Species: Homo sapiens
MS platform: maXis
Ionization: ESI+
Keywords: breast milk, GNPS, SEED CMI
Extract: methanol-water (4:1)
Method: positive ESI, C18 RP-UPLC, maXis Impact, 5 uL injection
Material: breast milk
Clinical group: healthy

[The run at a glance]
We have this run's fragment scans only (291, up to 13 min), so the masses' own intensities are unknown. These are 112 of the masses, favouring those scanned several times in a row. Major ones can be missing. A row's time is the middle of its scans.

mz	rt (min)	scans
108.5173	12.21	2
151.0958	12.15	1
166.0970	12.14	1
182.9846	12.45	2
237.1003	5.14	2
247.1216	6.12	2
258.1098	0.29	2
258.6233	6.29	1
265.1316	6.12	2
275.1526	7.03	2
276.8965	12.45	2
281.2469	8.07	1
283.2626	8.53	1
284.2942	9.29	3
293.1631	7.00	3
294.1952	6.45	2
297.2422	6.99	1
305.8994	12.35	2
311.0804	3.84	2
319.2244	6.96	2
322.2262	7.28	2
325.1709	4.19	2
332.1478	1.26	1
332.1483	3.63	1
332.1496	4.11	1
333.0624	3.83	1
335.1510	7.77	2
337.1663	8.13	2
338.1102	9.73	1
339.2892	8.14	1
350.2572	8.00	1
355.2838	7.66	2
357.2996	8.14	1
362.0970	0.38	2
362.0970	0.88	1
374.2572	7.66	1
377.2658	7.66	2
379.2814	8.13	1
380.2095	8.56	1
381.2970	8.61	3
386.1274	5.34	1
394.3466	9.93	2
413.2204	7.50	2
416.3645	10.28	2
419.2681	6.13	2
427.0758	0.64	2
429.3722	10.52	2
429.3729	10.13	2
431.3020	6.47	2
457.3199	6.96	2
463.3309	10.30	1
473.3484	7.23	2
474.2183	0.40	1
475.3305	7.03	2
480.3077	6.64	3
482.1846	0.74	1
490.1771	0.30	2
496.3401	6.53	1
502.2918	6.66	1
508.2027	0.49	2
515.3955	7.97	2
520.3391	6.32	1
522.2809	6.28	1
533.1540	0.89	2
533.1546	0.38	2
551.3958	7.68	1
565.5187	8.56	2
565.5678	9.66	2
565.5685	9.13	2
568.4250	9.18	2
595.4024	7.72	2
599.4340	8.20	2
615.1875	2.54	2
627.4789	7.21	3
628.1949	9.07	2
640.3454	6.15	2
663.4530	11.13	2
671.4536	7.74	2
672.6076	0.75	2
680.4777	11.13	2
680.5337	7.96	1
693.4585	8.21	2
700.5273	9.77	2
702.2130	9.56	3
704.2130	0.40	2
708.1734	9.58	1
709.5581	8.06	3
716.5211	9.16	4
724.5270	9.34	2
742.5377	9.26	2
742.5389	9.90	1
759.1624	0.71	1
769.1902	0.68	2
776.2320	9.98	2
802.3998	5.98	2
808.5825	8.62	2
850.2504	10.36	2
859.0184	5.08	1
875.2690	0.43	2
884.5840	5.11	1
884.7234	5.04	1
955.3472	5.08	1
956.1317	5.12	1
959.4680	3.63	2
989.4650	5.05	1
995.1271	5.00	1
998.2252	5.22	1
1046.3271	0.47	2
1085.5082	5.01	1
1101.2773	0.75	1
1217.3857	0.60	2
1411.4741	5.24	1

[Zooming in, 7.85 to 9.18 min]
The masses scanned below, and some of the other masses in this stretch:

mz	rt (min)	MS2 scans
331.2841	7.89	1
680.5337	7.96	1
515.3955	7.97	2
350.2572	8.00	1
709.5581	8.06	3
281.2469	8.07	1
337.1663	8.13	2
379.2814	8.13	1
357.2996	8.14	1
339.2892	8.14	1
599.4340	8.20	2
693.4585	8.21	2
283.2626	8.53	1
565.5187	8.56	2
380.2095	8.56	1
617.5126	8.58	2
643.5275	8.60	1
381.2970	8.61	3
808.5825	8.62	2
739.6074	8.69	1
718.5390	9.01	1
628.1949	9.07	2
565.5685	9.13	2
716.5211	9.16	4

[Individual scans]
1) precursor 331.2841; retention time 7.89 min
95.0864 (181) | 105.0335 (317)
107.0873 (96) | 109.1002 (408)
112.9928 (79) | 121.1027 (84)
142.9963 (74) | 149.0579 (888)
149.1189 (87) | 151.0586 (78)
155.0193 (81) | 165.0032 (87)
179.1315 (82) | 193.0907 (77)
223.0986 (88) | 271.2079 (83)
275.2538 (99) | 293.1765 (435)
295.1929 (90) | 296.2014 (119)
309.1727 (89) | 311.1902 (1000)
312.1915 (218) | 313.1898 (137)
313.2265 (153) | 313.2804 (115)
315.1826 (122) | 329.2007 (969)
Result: Best ion formula, uncertain: C19H39O4+. Some main peaks are unassigned, so the spectrum may be mixed.

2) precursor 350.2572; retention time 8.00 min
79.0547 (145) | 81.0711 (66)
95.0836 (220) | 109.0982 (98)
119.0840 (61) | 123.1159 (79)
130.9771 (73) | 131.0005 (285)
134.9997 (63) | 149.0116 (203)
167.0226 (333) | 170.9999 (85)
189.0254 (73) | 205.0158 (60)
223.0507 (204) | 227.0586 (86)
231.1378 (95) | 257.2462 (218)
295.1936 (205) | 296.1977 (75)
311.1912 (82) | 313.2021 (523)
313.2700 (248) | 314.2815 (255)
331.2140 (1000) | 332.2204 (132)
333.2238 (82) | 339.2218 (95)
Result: By mass alone: 123.1159 C9H15+, 79.0547 C6H7+.

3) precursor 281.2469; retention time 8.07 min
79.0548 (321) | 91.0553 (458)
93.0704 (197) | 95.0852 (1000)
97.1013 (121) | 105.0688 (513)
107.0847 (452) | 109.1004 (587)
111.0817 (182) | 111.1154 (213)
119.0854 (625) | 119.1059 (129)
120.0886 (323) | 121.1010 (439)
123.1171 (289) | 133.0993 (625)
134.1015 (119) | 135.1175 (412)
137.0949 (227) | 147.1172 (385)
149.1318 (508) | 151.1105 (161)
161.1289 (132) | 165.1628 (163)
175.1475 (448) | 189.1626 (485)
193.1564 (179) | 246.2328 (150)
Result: Composition C18H33O2+; not identified further. This scan alone may not settle the call.
Peaks: 79.0548 C6H7+; 93.0704 C7H9+; 95.0852 C7H11+; 97.1013 C7H13+; 105.0688 C8H9+; 107.0847 C8H11+; 109.1004 C8H13+; 119.0854 C9H11+; 119.1059 C6H15O2+; 121.1010 C9H13+; 123.1171 C9H15+; 137.0949 C9H13O+; 147.1172 C11H15+; 149.1318 C11H17+; 151.1105 C10H15O+; 165.1628 C12H21+; 246.2328 C18H30+•

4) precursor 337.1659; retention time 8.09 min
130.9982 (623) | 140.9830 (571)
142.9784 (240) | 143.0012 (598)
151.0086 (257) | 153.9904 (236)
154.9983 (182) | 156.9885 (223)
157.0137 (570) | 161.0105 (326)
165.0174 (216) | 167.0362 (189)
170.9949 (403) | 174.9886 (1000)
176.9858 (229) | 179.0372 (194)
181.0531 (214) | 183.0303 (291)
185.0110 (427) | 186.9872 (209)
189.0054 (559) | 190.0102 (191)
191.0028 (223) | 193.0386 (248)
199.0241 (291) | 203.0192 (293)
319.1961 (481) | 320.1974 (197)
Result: Reads as metal adduct ion. This scan alone may not settle the call.

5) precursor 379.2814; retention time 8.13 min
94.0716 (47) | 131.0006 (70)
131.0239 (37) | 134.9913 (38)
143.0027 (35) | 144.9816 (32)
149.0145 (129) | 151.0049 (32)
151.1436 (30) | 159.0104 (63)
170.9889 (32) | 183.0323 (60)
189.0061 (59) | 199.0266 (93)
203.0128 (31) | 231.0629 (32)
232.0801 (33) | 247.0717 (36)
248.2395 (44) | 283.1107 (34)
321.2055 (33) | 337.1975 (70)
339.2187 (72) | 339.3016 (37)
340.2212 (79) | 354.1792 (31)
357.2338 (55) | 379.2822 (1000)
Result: Composition C21H40NaO4+; not identified further. This ion alone may not settle the call.

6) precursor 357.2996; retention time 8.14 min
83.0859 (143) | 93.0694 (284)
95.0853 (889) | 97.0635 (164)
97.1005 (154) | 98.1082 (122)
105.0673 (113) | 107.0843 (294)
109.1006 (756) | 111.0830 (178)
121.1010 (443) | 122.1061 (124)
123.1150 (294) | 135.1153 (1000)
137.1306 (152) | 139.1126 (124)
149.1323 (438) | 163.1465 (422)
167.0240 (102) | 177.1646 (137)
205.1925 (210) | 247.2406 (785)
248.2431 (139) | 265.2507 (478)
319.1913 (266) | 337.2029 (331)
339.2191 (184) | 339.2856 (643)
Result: Composition C21H41O4+; not identified further. This scan alone may not settle the call.
Peaks: 83.0859 C6H11+; 93.0694 C7H9+; 95.0853 C7H11+; 97.0635 C6H9O+; 97.1005 C7H13+; 107.0843 C8H11+; 109.1006 C8H13+; 121.1010 C9H13+; 149.1323 C11H17+; 247.2406 C18H31+; 265.2507 C18H33O+

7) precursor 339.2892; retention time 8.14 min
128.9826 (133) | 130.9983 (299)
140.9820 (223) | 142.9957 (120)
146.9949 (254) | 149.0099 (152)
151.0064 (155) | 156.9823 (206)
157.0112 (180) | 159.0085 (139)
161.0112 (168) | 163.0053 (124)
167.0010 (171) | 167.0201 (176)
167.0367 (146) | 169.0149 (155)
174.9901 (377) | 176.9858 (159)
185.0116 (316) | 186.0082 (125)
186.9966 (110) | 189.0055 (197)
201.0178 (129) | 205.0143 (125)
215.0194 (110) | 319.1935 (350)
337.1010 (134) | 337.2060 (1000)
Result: Best ion formula, uncertain: C21H39O3+. This ion alone may not settle the call. Some main peaks are unassigned, so the spectrum may be mixed.

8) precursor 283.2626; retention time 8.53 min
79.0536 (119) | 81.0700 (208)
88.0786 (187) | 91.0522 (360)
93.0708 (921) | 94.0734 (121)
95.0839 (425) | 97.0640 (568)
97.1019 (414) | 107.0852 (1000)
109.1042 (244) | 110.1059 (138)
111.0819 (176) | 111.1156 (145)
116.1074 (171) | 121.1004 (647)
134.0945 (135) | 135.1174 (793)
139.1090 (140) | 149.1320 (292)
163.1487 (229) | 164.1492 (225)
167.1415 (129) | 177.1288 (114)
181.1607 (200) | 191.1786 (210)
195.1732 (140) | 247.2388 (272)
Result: Composition C18H35O2+; not identified further. This scan alone may not settle the call.

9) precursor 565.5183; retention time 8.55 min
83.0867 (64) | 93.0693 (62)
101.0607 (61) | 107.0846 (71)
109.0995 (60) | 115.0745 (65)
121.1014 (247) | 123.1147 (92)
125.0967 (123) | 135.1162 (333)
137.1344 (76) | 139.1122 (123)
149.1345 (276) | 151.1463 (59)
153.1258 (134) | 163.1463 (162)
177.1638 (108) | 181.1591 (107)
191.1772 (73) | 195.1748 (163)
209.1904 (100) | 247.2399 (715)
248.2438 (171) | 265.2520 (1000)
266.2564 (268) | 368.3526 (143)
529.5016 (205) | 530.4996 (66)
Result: Composition C36H69O4+; not identified further. Class: Fatty Acyls. This scan alone may not settle the call.
Peaks: 93.0693 C7H9+; 107.0846 C8H11+; 115.0745 C6H11O2+; 121.1014 C9H13+; 135.1162 C10H15+; 153.1258 C10H17O+; 177.1638 C13H21+; 247.2399 C18H31+; 265.2520 C18H33O+

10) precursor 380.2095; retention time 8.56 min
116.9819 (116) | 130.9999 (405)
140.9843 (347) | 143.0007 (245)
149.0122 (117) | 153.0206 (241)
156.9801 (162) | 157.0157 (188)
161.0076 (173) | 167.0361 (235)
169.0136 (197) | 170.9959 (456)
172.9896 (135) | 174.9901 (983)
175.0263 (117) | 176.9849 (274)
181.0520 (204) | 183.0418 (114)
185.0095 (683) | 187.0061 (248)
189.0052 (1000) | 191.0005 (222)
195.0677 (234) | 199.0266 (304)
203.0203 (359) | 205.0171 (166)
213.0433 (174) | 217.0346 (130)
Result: Reads as metal adduct ion.

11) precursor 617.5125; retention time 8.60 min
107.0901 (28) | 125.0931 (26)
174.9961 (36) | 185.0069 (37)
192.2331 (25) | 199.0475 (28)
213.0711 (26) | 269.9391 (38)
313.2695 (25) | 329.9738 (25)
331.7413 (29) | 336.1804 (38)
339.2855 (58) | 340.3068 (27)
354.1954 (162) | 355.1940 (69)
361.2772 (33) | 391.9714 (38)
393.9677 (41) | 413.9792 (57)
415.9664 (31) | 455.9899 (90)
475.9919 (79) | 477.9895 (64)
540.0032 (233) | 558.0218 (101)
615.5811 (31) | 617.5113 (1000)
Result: Best ion formula, uncertain: C37H70NaO5+. This scan alone may not settle the call.

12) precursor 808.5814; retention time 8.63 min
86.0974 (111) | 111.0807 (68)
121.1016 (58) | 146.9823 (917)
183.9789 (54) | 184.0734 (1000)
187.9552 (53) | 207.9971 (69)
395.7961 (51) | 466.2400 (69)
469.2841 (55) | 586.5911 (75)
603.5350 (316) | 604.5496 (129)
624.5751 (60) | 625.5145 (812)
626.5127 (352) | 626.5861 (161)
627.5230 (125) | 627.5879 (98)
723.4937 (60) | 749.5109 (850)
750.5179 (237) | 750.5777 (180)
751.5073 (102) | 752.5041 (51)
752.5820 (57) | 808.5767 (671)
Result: Best ion formula, uncertain: C44H84NNaO8P+. Class: Glycerophospholipids. This scan alone may not settle the call.
Peaks: 111.0807 C7H11O+; 121.1016 C9H13+; 207.9971 C3H8NNaO6P+; 586.5911 C40H76NO+; 626.5861 C42H76NO2+; 627.5879 C39H79O5+; 750.5179 C41H76NaO8P+•; 751.5073 C40H75NNaO8P+•; 808.5767 C44H84NNaO8P+ precursor

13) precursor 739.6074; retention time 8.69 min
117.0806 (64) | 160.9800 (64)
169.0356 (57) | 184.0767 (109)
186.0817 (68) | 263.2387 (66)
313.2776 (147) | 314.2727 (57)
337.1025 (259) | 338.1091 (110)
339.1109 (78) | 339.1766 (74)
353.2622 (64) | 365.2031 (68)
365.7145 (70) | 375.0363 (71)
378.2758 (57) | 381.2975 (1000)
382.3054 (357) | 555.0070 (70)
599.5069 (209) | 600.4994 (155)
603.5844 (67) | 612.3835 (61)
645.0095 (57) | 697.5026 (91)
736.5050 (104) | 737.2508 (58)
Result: Composition C42H84NaO8+; not identified further. This scan alone may not settle the call.

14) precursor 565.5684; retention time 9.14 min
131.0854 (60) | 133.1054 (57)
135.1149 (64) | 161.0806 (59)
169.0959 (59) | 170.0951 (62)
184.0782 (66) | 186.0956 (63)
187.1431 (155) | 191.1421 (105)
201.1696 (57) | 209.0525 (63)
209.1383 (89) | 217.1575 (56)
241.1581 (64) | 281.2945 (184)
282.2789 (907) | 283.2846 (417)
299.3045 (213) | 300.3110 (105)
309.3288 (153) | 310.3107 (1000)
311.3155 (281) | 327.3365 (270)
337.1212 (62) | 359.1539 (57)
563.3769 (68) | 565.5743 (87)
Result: [M+H]+ of C36H72N2O2; a weak lead is N-[2-(hexadecanoylamino)ethyl]octadecanamide, CCCCCCCCCCCCCCCCCC(=O)NCCNC(=O)CCCCCCCCCCCCCCC or something close to it. This scan alone may not settle the call.
Peaks: 131.0854 C10H11+; 187.1431 C9H19N2O2+; 191.1421 C13H19O+; 217.1575 C15H21O+; 281.2945 C18H37N2+; 282.2789 C18H36NO+; 299.3045 C18H39N2O+; 310.3107 C20H40NO+; 327.3365 C20H43N2O+

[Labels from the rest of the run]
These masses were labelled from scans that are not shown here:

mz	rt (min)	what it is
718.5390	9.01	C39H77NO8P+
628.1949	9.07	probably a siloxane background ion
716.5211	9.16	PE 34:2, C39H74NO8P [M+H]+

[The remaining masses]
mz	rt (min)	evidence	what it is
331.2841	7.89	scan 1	tentatively C19H39O4+ (the spectrum may be mixed)
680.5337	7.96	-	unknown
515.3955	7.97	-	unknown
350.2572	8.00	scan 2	unknown
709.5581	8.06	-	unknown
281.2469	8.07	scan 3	probably C18H33O2+
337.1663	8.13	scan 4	probably a metal adduct ion
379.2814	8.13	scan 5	probably C21H40NaO4+
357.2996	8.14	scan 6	probably C21H41O4+
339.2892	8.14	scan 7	tentatively C21H39O3+ (the spectrum may be mixed)
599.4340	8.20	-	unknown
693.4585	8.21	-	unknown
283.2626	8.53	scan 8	probably C18H35O2+
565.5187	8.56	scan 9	probably C36H69O4+
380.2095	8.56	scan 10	probably a metal adduct ion
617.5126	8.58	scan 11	tentatively C37H70NaO5+
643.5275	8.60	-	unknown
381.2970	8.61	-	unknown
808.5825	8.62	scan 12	tentatively C44H84NNaO8P+
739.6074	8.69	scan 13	probably C42H84NaO8+
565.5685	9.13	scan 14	tentatively N-[2-(hexadecanoylamino)ethyl]octadecanamide or an isomer, C36H72N2O2 [M+H]+, usually a lab contaminant